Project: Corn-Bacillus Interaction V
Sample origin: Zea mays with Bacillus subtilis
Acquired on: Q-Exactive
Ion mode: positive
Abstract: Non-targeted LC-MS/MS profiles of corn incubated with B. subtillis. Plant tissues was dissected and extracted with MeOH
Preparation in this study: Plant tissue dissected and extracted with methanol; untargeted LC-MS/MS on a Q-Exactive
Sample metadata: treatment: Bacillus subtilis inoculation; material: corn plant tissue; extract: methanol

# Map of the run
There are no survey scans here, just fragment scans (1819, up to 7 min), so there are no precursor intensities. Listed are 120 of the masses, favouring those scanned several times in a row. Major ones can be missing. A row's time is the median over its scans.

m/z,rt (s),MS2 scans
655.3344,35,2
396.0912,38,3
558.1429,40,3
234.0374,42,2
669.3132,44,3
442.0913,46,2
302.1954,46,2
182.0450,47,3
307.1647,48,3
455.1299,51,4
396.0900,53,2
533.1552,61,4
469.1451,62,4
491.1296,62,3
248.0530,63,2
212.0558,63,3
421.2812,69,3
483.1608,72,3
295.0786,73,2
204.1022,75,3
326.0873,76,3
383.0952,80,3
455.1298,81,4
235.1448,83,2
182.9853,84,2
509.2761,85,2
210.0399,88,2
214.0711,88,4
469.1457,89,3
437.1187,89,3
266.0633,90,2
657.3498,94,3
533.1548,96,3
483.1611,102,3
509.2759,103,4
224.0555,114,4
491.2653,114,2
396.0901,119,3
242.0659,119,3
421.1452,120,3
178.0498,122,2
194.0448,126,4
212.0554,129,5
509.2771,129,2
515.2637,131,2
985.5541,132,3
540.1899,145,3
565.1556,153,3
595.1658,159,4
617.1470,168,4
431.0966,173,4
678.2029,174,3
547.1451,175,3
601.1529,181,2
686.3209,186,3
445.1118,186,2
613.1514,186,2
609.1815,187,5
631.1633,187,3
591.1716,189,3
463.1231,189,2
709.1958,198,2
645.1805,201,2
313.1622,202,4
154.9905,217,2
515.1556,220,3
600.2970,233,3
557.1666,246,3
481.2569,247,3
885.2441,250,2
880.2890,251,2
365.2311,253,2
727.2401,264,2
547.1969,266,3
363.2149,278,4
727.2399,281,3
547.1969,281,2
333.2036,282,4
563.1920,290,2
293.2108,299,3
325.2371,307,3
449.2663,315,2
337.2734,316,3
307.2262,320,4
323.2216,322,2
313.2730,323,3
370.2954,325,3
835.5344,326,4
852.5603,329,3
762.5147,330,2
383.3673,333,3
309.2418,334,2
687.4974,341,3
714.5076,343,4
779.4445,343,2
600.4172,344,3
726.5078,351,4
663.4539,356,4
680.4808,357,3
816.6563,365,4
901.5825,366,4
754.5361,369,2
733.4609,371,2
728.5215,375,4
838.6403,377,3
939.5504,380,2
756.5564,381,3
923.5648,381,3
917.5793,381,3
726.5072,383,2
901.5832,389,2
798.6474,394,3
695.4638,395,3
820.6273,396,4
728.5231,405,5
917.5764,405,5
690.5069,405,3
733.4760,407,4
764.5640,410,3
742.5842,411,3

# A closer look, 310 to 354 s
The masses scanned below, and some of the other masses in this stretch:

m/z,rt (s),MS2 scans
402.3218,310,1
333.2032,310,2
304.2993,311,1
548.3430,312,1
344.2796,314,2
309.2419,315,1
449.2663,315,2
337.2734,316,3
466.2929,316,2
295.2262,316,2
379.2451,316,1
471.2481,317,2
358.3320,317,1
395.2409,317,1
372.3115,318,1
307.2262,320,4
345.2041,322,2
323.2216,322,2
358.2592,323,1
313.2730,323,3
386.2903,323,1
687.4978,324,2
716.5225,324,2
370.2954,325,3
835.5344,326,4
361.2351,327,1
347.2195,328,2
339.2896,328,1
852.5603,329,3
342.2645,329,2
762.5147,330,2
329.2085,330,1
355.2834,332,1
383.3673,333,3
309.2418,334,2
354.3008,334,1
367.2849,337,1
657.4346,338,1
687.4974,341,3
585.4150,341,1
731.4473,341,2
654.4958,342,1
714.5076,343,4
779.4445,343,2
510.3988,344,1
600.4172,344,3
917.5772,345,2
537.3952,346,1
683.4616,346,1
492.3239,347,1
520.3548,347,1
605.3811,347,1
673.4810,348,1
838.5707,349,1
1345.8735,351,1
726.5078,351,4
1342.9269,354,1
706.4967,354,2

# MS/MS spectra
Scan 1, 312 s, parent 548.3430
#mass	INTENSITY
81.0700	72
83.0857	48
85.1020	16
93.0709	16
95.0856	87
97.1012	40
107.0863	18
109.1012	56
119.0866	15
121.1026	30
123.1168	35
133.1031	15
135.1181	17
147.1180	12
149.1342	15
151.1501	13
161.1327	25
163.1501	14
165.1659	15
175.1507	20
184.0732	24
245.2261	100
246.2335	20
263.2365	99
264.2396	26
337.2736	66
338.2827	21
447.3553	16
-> Ion formula C27H50NO10+; adduct and structure open. Confidence 0.93. Likely class: Fatty Acyls.
Peaks: 338.2827 = C24H36N+; 337.2736 = C21H37O3+; 263.2365 = C18H31O+; 246.2335 = C18H30+•; 245.2261 = C18H29+; 161.1327 = C12H17+; 123.1168 = C9H15+; 109.1012 = C8H13+; 107.0863 = C8H11+; 97.1012 = C7H13+; 95.0856 = C7H11+; 93.0709 = C7H9+; 85.1020 = C6H13+; 83.0857 = C6H11+; 81.0700 = C6H9+

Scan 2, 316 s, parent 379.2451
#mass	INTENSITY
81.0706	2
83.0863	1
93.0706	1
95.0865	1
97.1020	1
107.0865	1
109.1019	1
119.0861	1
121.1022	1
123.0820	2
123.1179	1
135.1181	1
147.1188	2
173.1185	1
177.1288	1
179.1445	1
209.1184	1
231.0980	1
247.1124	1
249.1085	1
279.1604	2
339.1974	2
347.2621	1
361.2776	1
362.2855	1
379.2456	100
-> Ion formula probably C20H36NaO5+. This scan alone may not settle the call.

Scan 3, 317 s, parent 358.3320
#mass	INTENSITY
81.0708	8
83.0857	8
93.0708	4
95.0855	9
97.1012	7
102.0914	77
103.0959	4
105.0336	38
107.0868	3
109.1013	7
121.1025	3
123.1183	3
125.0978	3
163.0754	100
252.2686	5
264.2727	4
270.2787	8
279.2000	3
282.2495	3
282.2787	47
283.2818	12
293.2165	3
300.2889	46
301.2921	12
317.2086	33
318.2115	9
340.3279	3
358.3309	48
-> Ion C21H44NO3+, likely [M+H]+ of C21H43NO3; structure open.

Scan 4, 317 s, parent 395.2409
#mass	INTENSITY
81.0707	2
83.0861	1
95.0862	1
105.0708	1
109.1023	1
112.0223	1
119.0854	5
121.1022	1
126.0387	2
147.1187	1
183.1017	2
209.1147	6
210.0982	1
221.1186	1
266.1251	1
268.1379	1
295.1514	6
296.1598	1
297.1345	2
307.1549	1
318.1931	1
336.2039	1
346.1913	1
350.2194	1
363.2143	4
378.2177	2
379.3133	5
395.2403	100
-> Ion formula probably C20H36NaO6+. Confidence 0.57.
Peaks: 395.2403 = precursor; 363.2143 = C19H32NaO5+ loss of CH4O; 295.1514 = C14H24NaO5+ loss of C6H12O; 209.1147 = C10H18NaO3+ loss of C10H18O3; 183.1017 = C10H15O3+; 119.0854 = C9H11+; 105.0708 = C8H9+; 95.0862 = C7H11+; 83.0861 = C6H11+; 81.0707 = C6H9+

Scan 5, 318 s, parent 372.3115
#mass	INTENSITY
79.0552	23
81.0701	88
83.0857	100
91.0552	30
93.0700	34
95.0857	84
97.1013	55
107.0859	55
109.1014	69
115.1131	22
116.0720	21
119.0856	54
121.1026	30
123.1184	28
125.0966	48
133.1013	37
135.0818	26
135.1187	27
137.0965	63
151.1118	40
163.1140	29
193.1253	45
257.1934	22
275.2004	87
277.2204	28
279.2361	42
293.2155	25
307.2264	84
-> Ion formula C21H42NO4+; adduct and structure open. Confidence 0.98.
Peaks: 151.1118 = C10H15O+; 137.0965 = C9H13O+; 133.1013 = C10H13+; 125.0966 = C8H13O+; 119.0856 = C9H11+; 109.1014 = C8H13+; 107.0859 = C8H11+; 97.1013 = C7H13+; 95.0857 = C7H11+; 93.0700 = C7H9+; 91.0552 = C7H7+; 83.0857 = C6H11+; 81.0701 = C6H9+; 79.0552 = C6H7+

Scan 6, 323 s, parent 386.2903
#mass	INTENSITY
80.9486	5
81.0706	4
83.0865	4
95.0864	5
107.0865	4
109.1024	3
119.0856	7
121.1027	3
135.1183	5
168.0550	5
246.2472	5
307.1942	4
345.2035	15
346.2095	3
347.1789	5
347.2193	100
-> Ion formula probably C21H40NO5+. Much of the strong signal is not assigned to this ion.

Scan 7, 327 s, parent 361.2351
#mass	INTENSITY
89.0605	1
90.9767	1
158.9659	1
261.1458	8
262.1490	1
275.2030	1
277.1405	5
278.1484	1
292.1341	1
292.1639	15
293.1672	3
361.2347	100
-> Ion C20H34NaO4+, likely [M+Na]+ of C20H34O4; structure open. Confidence 0.98.
Peaks: 361.2347 = precursor; 277.1405 = C14H22NaO4+ loss of C6H12; 261.1458 = C14H22NaO3+ loss of C6H12O

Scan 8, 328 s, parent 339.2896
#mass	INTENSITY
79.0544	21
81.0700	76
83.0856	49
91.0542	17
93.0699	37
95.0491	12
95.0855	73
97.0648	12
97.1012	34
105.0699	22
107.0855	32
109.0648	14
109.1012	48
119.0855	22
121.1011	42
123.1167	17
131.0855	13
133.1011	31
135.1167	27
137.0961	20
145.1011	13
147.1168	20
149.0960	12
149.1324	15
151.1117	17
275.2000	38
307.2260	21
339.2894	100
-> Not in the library, but it fragments like Chaulmoogric Acid (O=C(O)CCCCCCCCCCCCC1C=CCC1) offset by +58.0419 = +C3H6O. So [M+H]+ of C21H38O3. The link is tentative.
Peaks: 339.2894 = precursor; 151.1117 = C10H15O+ loss of C11H24O2; 149.1324 = C11H17+ loss of C10H22O3; 149.0960 = C10H13O+; 147.1168 = C11H15+; 145.1011 = C11H13+; 137.0961 = C9H13O+; 135.1167 = C10H15+; 133.1011 = C10H13+; 131.0855 = C10H11+; 123.1167 = C9H15+; 121.1011 = C9H13+; 119.0855 = C9H11+; 109.1012 = C8H13+; 109.0648 = C7H9O+; 107.0855 = C8H11+; 105.0699 = C8H9+; 97.1012 = C7H13+; 97.0648 = C6H9O+; 95.0855 = C7H11+; 95.0491 = C6H7O+; 93.0699 = C7H9+; 91.0542 = C7H7+; 83.0856 = C6H11+; 81.0700 = C6H9+; 79.0544 = C6H7+

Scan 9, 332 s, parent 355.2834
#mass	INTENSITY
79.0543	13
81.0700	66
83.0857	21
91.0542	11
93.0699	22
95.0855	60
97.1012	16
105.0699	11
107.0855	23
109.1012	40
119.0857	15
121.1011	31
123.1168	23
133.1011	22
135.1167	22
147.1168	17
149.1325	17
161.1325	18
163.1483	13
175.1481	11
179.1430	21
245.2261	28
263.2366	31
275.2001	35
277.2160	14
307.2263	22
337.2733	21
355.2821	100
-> Ion formula C21H39O4+; adduct and structure open. Confidence 1.00.
Peaks: 355.2821 = precursor; 337.2733 = C21H37O3+ loss of H2O; 307.2263 = C19H31O3+; 277.2160 = C18H29O2+; 275.2001 = C18H27O2+; 263.2366 = C18H31O+ loss of C3H8O3; 245.2261 = C18H29+; 179.1430 = C12H19O+ loss of C9H20O3; 175.1481 = C13H19+; 163.1483 = C12H19+ loss of C9H20O4; 161.1325 = C12H17+; 149.1325 = C11H17+; 147.1168 = C11H15+; 135.1167 = C10H15+; 133.1011 = C10H13+; 123.1168 = C9H15+; 121.1011 = C9H13+; 119.0857 = C9H11+; 109.1012 = C8H13+; 107.0855 = C8H11+; 105.0699 = C8H9+; 97.1012 = C7H13+; 95.0855 = C7H11+; 93.0699 = C7H9+; 91.0542 = C7H7+; 83.0857 = C6H11+; 81.0700 = C6H9+; 79.0543 = C6H7+

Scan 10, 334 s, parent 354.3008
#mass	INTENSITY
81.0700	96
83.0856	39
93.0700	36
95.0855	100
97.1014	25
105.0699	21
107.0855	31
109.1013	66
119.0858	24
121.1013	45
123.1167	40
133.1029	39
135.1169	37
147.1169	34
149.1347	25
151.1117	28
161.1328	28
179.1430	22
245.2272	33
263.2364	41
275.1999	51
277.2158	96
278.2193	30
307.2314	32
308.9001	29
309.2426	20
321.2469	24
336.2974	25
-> Ion formula C21H40NO3+; adduct and structure open. Confidence 1.00.
Peaks: 309.2426 = C19H33O3+ loss of C2H7N; 277.2158 = C18H29O2+; 263.2364 = C18H31O+ loss of C3H9NO2; 245.2272 = C18H29+; 179.1430 = C12H19O+ loss of C9H21NO2; 161.1328 = C12H17+; 151.1117 = C10H15O+; 147.1169 = C11H15+; 135.1169 = C10H15+; 123.1167 = C9H15+; 121.1013 = C9H13+; 119.0858 = C9H11+; 109.1013 = C8H13+; 107.0855 = C8H11+; 105.0699 = C8H9+; 97.1014 = C7H13+; 95.0855 = C7H11+; 93.0700 = C7H9+; 83.0856 = C6H11+; 81.0700 = C6H9+

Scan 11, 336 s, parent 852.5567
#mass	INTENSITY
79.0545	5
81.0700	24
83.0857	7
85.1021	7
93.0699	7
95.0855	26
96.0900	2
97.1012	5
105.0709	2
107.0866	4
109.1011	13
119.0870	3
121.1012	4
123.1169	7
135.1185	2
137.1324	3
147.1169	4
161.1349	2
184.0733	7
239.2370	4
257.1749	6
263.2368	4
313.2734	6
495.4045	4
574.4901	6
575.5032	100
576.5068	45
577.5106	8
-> Fragments are those of a phosphatidylinositol. Mass fits PI 34:2, C43H79O13P, as [M+NH4]+.
Peaks: 575.5032 = C37H67O4+; 495.4045 = C30H55O5+; 313.2734 = C19H37O3+; 257.1749 = C14H25O4+; 239.2370 = C16H31O+; 123.1169 = C9H15+; 121.1012 = C9H13+; 109.1011 = C8H13+; 97.1012 = C7H13+; 95.0855 = C7H11+; 93.0699 = C7H9+; 85.1021 = C6H13+; 83.0857 = C6H11+; 81.0700 = C6H9+; 79.0545 = C6H7+

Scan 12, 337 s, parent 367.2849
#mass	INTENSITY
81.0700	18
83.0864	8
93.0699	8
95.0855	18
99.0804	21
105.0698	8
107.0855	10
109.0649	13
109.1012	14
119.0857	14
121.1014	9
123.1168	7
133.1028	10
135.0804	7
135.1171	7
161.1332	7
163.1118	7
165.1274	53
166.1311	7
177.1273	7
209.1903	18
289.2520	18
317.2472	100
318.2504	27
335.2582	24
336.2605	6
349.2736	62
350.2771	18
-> Ion formula C22H39O4+; adduct and structure open. Confidence 0.99.
Peaks: 349.2736 = C22H37O3+ loss of H2O; 335.2582 = C21H35O3+ loss of CH4O; 317.2472 = C21H33O2+; 289.2520 = C20H33O+ loss of C2H6O3; 209.1903 = C14H25O+ loss of C8H14O3; 177.1273 = C12H17O+ loss of C10H22O3; 165.1274 = C11H17O+; 163.1118 = C11H15O+; 161.1332 = C12H17+; 135.1171 = C10H15+; 135.0804 = C9H11O+; 123.1168 = C9H15+; 121.1014 = C9H13+; 119.0857 = C9H11+; 109.1012 = C8H13+; 109.0649 = C7H9O+; 107.0855 = C8H11+; 105.0698 = C8H9+; 99.0804 = C6H11O+; 95.0855 = C7H11+; 93.0699 = C7H9+; 83.0864 = C6H11+; 81.0700 = C6H9+

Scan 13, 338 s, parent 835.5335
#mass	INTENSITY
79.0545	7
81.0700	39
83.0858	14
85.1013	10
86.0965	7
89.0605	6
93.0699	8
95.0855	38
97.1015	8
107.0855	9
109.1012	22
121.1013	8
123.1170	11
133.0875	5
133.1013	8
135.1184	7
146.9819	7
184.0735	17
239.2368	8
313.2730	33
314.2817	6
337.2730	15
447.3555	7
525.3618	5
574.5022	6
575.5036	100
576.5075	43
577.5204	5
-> Comes out with scan 11, and the two masses fit one molecule, C43H79O13P, as [M+NH4]+ there and [M+H]+ here. That would make the ion C43H80O13P+.
Peaks: 577.5204 = C37H69O4+; 575.5036 = C37H67O4+; 525.3618 = C26H53O10+; 337.2730 = C21H37O3+; 313.2730 = C19H37O3+; 239.2368 = C16H31O+; 133.1013 = C10H13+; 123.1170 = C9H15+; 121.1013 = C9H13+; 109.1012 = C8H13+; 107.0855 = C8H11+; 97.1015 = C7H13+; 95.0855 = C7H11+; 93.0699 = C7H9+; 89.0605 = C4H9O2+; 85.1013 = C6H13+; 83.0858 = C6H11+; 81.0700 = C6H9+; 79.0545 = C6H7+

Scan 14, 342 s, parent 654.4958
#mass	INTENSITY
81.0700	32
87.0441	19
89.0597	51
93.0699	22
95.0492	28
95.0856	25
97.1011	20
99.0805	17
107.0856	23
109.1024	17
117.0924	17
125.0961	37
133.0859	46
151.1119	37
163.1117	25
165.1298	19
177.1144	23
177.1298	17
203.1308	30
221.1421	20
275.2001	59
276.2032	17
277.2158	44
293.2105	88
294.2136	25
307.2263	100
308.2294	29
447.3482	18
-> Ion formula C37H68NO8+; adduct and structure open. Confidence 0.92.
Peaks: 447.3482 = C28H47O4+; 307.2263 = C19H31O3+; 293.2105 = C18H29O3+; 277.2158 = C18H29O2+; 275.2001 = C18H27O2+; 221.1421 = C13H19NO2+•; 203.1308 = C13H17NO+•; 163.1117 = C11H15O+; 151.1119 = C10H15O+; 125.0961 = C8H13O+; 107.0856 = C8H11+; 99.0805 = C6H11O+; 97.1011 = C7H13+; 95.0856 = C7H11+; 95.0492 = C6H7O+; 93.0699 = C7H9+; 87.0441 = C4H7O2+; 81.0700 = C6H9+

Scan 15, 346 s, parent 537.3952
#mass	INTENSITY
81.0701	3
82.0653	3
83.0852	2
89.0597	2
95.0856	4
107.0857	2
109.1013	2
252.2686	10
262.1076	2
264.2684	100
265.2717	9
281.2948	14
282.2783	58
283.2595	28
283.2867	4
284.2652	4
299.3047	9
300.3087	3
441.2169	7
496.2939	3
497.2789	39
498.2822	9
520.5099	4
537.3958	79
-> Ion formula probably C35H53O4+. This scan alone may not settle the call. Much of the strong signal is not assigned to this ion.

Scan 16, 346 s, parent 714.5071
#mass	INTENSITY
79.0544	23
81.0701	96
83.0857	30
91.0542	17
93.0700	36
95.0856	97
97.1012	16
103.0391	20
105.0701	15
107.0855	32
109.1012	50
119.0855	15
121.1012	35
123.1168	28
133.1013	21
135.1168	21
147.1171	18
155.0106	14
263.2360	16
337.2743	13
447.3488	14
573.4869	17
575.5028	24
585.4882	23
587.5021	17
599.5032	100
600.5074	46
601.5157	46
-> Ion formula C39H73NO8P+; adduct and structure open. Confidence 0.96.
Peaks: 587.5021 = C38H67O4+ loss of CH6NO4P; 585.4882 = C38H65O4+; 575.5028 = C37H67O4+ loss of C2H6NO4P; 573.4869 = C37H65O4+ loss of C2H8NO4P; 447.3488 = C28H47O4+; 337.2743 = C21H37O3+; 263.2360 = C18H31O+; 155.0106 = C3H8O5P+; 147.1171 = C11H15+; 135.1168 = C10H15+; 133.1013 = C10H13+; 123.1168 = C9H15+; 121.1012 = C9H13+; 119.0855 = C9H11+; 109.1012 = C8H13+; 107.0855 = C8H11+; 105.0701 = C8H9+; 103.0391 = C4H7O3+; 97.1012 = C7H13+; 95.0856 = C7H11+; 93.0700 = C7H9+; 91.0542 = C7H7+; 83.0857 = C6H11+; 81.0701 = C6H9+; 79.0544 = C6H7+

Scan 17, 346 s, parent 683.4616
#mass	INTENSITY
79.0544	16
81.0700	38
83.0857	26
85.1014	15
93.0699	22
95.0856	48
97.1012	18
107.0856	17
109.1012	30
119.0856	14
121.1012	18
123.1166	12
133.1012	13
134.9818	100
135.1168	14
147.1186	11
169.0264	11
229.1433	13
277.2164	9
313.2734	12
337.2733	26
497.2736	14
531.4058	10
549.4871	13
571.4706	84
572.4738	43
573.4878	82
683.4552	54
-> Low-mass fragments fit 135.1168 C10H15+, 133.1012 C10H13+, 123.1166 C9H15+, 121.1012 C9H13+, 119.0856 C9H11+, 109.1012 C8H13+, 107.0856 C8H11+, 97.1012 C7H13+, 95.0856 C7H11+, 93.0699 C7H9+, 85.1014 C6H13+, 83.0857 C6H11+, 81.0700 C6H9+, 79.0544 C6H7+.

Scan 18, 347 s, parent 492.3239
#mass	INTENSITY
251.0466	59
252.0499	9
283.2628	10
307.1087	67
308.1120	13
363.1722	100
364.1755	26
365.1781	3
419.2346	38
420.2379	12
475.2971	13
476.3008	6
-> Tentatively bis(2,4-ditert-butylphenyl) hydrogen phosphate, CC(C)(C)c1ccc(OP(=O)(O)Oc2ccc(C(C)(C)C)cc2C(C)(C)C)c(C(C)(C)C)c1 (C28H43O4P, [M+NH4]+). Confidence 0.64. Likely class: Organic phosphoric acids and derivatives.
Peaks: 475.2971 = C28H44O4P+ loss of NH3; 419.2346 = C24H36O4P+ loss of C4H11N; 363.1722 = C20H28O4P+ loss of C8H19N; 307.1087 = C16H20O4P+ loss of C12H27N; 251.0466 = C12H12O4P+
Candidates for C28H43O4P [M+NH4]+, with the chance of each: bis(2,4-ditert-butylphenyl) hydrogen phosphate, CC(C)(C)c1ccc(OP(=O)(O)Oc2ccc(C(C)(C)C)cc2C(C)(C)C)c(C(C)(C)C)c1 0.64; bis(2,6-ditert-butylphenyl) hydrogen phosphate, CC(C)(C)c1cccc(C(C)(C)C)c1OP(=O)(O)Oc1c(C(C)(C)C)cccc1C(C)(C)C 0.04; bis(3,5-ditert-butylphenyl) hydrogen phosphate, CC(C)(C)c1cc(OP(=O)(O)Oc2cc(C(C)(C)C)cc(C(C)(C)C)c2)cc(C(C)(C)C)c1 0.03; other 0.29

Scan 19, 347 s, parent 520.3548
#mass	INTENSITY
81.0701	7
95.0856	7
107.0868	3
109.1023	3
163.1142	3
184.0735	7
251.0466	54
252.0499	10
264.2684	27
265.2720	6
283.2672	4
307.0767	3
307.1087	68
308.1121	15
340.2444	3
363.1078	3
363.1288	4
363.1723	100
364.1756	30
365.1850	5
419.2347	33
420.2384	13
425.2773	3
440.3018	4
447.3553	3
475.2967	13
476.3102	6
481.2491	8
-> Ion formula probably C30H51NO4P+. Confidence 0.63.
Peaks: 475.2967 = C28H44O4P+ loss of C2H7N; 419.2347 = C24H36O4P+ loss of C6H15N; 363.1723 = C20H28O4P+ loss of C10H23N; 307.1087 = C16H20O4P+; 264.2684 = C18H34N+; 251.0466 = C12H12O4P+; 184.0735 = C5H15NO4P+; 95.0856 = C7H11+; 81.0701 = C6H9+

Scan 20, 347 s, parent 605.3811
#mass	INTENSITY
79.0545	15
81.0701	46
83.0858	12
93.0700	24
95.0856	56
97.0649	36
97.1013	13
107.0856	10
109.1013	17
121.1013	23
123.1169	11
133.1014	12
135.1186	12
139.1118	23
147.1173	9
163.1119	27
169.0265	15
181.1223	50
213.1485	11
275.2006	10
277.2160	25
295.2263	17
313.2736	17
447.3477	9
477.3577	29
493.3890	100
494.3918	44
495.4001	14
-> Low-mass fragments fit 163.1119 C11H15O+, 147.1173 C11H15+, 133.1014 C10H13+, 123.1169 C9H15+, 121.1013 C9H13+, 109.1013 C8H13+, 107.0856 C8H11+, 97.1013 C7H13+, 95.0856 C7H11+, 93.0700 C7H9+, 83.0858 C6H11+, 81.0701 C6H9+, 79.0545 C6H7+.

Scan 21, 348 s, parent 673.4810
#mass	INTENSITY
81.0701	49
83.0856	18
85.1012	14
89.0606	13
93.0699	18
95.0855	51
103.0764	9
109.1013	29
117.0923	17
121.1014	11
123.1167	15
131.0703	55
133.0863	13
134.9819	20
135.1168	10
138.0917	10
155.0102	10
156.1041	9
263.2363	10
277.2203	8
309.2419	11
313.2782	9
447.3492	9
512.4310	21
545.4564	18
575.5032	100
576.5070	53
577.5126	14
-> Tentatively the lipid PA 34:2 (C37H69O8P, [M+H]+). Confidence 0.66.
Peaks: 575.5032 = C37H67O4+ loss of H3PO4; 545.4564 = C35H61O4+; 447.3492 = C28H47O4+; 309.2419 = C19H33O3+; 263.2363 = C18H31O+; 155.0102 = C3H8O5P+; 135.1168 = C10H15+; 131.0703 = C6H11O3+; 123.1167 = C9H15+; 121.1014 = C9H13+; 109.1013 = C8H13+; 95.0855 = C7H11+; 93.0699 = C7H9+; 85.1012 = C6H13+; 83.0856 = C6H11+; 81.0701 = C6H9+

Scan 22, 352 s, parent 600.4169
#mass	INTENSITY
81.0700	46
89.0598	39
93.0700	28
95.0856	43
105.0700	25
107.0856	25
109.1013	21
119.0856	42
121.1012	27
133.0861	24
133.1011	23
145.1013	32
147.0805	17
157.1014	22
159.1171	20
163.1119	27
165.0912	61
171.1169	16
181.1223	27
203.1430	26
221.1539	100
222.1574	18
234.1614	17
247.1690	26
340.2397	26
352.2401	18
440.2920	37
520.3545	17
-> Ion formula probably C40H55O4+. What was isolated is the M+1 isotope of that ion. Confidence 0.75.

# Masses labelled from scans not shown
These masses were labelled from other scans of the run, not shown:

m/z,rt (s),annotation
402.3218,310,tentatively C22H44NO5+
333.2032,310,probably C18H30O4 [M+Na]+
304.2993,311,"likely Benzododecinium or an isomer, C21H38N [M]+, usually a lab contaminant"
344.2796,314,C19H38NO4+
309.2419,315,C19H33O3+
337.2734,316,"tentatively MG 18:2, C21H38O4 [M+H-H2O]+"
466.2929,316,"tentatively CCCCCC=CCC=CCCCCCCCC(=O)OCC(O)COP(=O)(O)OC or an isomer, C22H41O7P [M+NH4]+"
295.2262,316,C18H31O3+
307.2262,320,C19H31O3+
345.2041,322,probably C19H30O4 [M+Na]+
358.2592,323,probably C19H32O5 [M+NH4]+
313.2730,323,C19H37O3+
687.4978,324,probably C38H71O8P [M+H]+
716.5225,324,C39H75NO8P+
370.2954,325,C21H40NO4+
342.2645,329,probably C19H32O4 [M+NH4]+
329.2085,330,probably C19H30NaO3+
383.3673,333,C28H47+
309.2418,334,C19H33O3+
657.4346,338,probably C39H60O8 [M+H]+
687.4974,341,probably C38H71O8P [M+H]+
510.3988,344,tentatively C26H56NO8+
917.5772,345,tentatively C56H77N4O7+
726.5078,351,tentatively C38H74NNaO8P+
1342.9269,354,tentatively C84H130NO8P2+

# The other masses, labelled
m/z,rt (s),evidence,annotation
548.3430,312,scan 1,C27H50NO10+
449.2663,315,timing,probably [M+H]+ of the molecule that gives 466.2929 (tentatively CCCCCC=CCC=CCCCCCCCC(=O)OCC(O)COP(=O)(O)OC or an isomer)
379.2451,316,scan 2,tentatively C20H36NaO5+
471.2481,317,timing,probably [M+Na]+ of the molecule that gives 466.2929 (tentatively CCCCCC=CCC=CCCCCCCCC(=O)OCC(O)COP(=O)(O)OC or an isomer)
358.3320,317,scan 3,probably C21H43NO3 [M+H]+
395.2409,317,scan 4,tentatively C20H36NaO6+
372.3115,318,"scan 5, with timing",probably [M+NH4]+ of the molecule that gives 337.2734 (tentatively MG 18:2)
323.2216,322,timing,probably [M+H]+ of the molecule that gives 345.2041 (C19H30O4)
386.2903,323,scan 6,tentatively C21H40NO5+ (the spectrum may be mixed)
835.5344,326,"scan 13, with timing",probably [M+H]+ of the molecule that gives 852.5603 (PI 34:2)
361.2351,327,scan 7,probably C20H34O4 [M+Na]+
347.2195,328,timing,probably [M+Na]+ of the molecule that gives 342.2645 (C19H32O4)
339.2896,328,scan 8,probably C21H38O3 [M+H]+
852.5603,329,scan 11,"PI 34:2, C43H79O13P [M+NH4]+"
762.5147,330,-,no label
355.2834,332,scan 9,C21H39O4+
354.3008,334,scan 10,C21H40NO3+
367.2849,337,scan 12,C22H39O4+
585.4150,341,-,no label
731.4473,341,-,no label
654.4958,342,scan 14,C37H68NO8+
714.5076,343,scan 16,C39H73NO8P+
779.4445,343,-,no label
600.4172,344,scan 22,perhaps an isotope peak of C40H55O4+
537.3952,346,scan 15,tentatively C35H53O4+ (the spectrum may be mixed)
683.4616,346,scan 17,no label
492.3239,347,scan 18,"tentatively bis(2,4-ditert-butylphenyl) hydrogen phosphate, C28H43O4P [M+NH4]+, usually a lab contaminant"
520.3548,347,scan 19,tentatively C30H51NO4P+
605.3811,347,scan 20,no label
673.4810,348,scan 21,"tentatively PA 34:2, C37H69O8P [M+H]+"
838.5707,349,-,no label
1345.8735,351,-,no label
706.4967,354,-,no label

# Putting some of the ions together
- At 316 s, 2 masses probably come from one molecule, tentatively MG 18:2 (C21H38O4): 337.2734 [M+H-H2O]+ and 372.3115 [M+NH4]+.
- At 316 s, 3 masses probably come from one molecule, tentatively CCCCCC=CCC=CCCCCCCCC(=O)OCC(O)COP(=O)(O)OC or an isomer (C22H41O7P): 466.2929 [M+NH4]+, 449.2663 [M+H]+ and 471.2481 [M+Na]+.
- At 322 s, 2 masses probably come from one molecule, C19H30O4: 345.2041 [M+Na]+ and 323.2216 [M+H]+.
- At 329 s, 2 masses probably come from one molecule, PI 34:2 (C43H79O13P): 852.5603 [M+NH4]+ and 835.5344 [M+H]+.
- At 329 s, 2 masses probably come from one molecule, C19H32O4: 342.2645 [M+NH4]+ and 347.2195 [M+Na]+.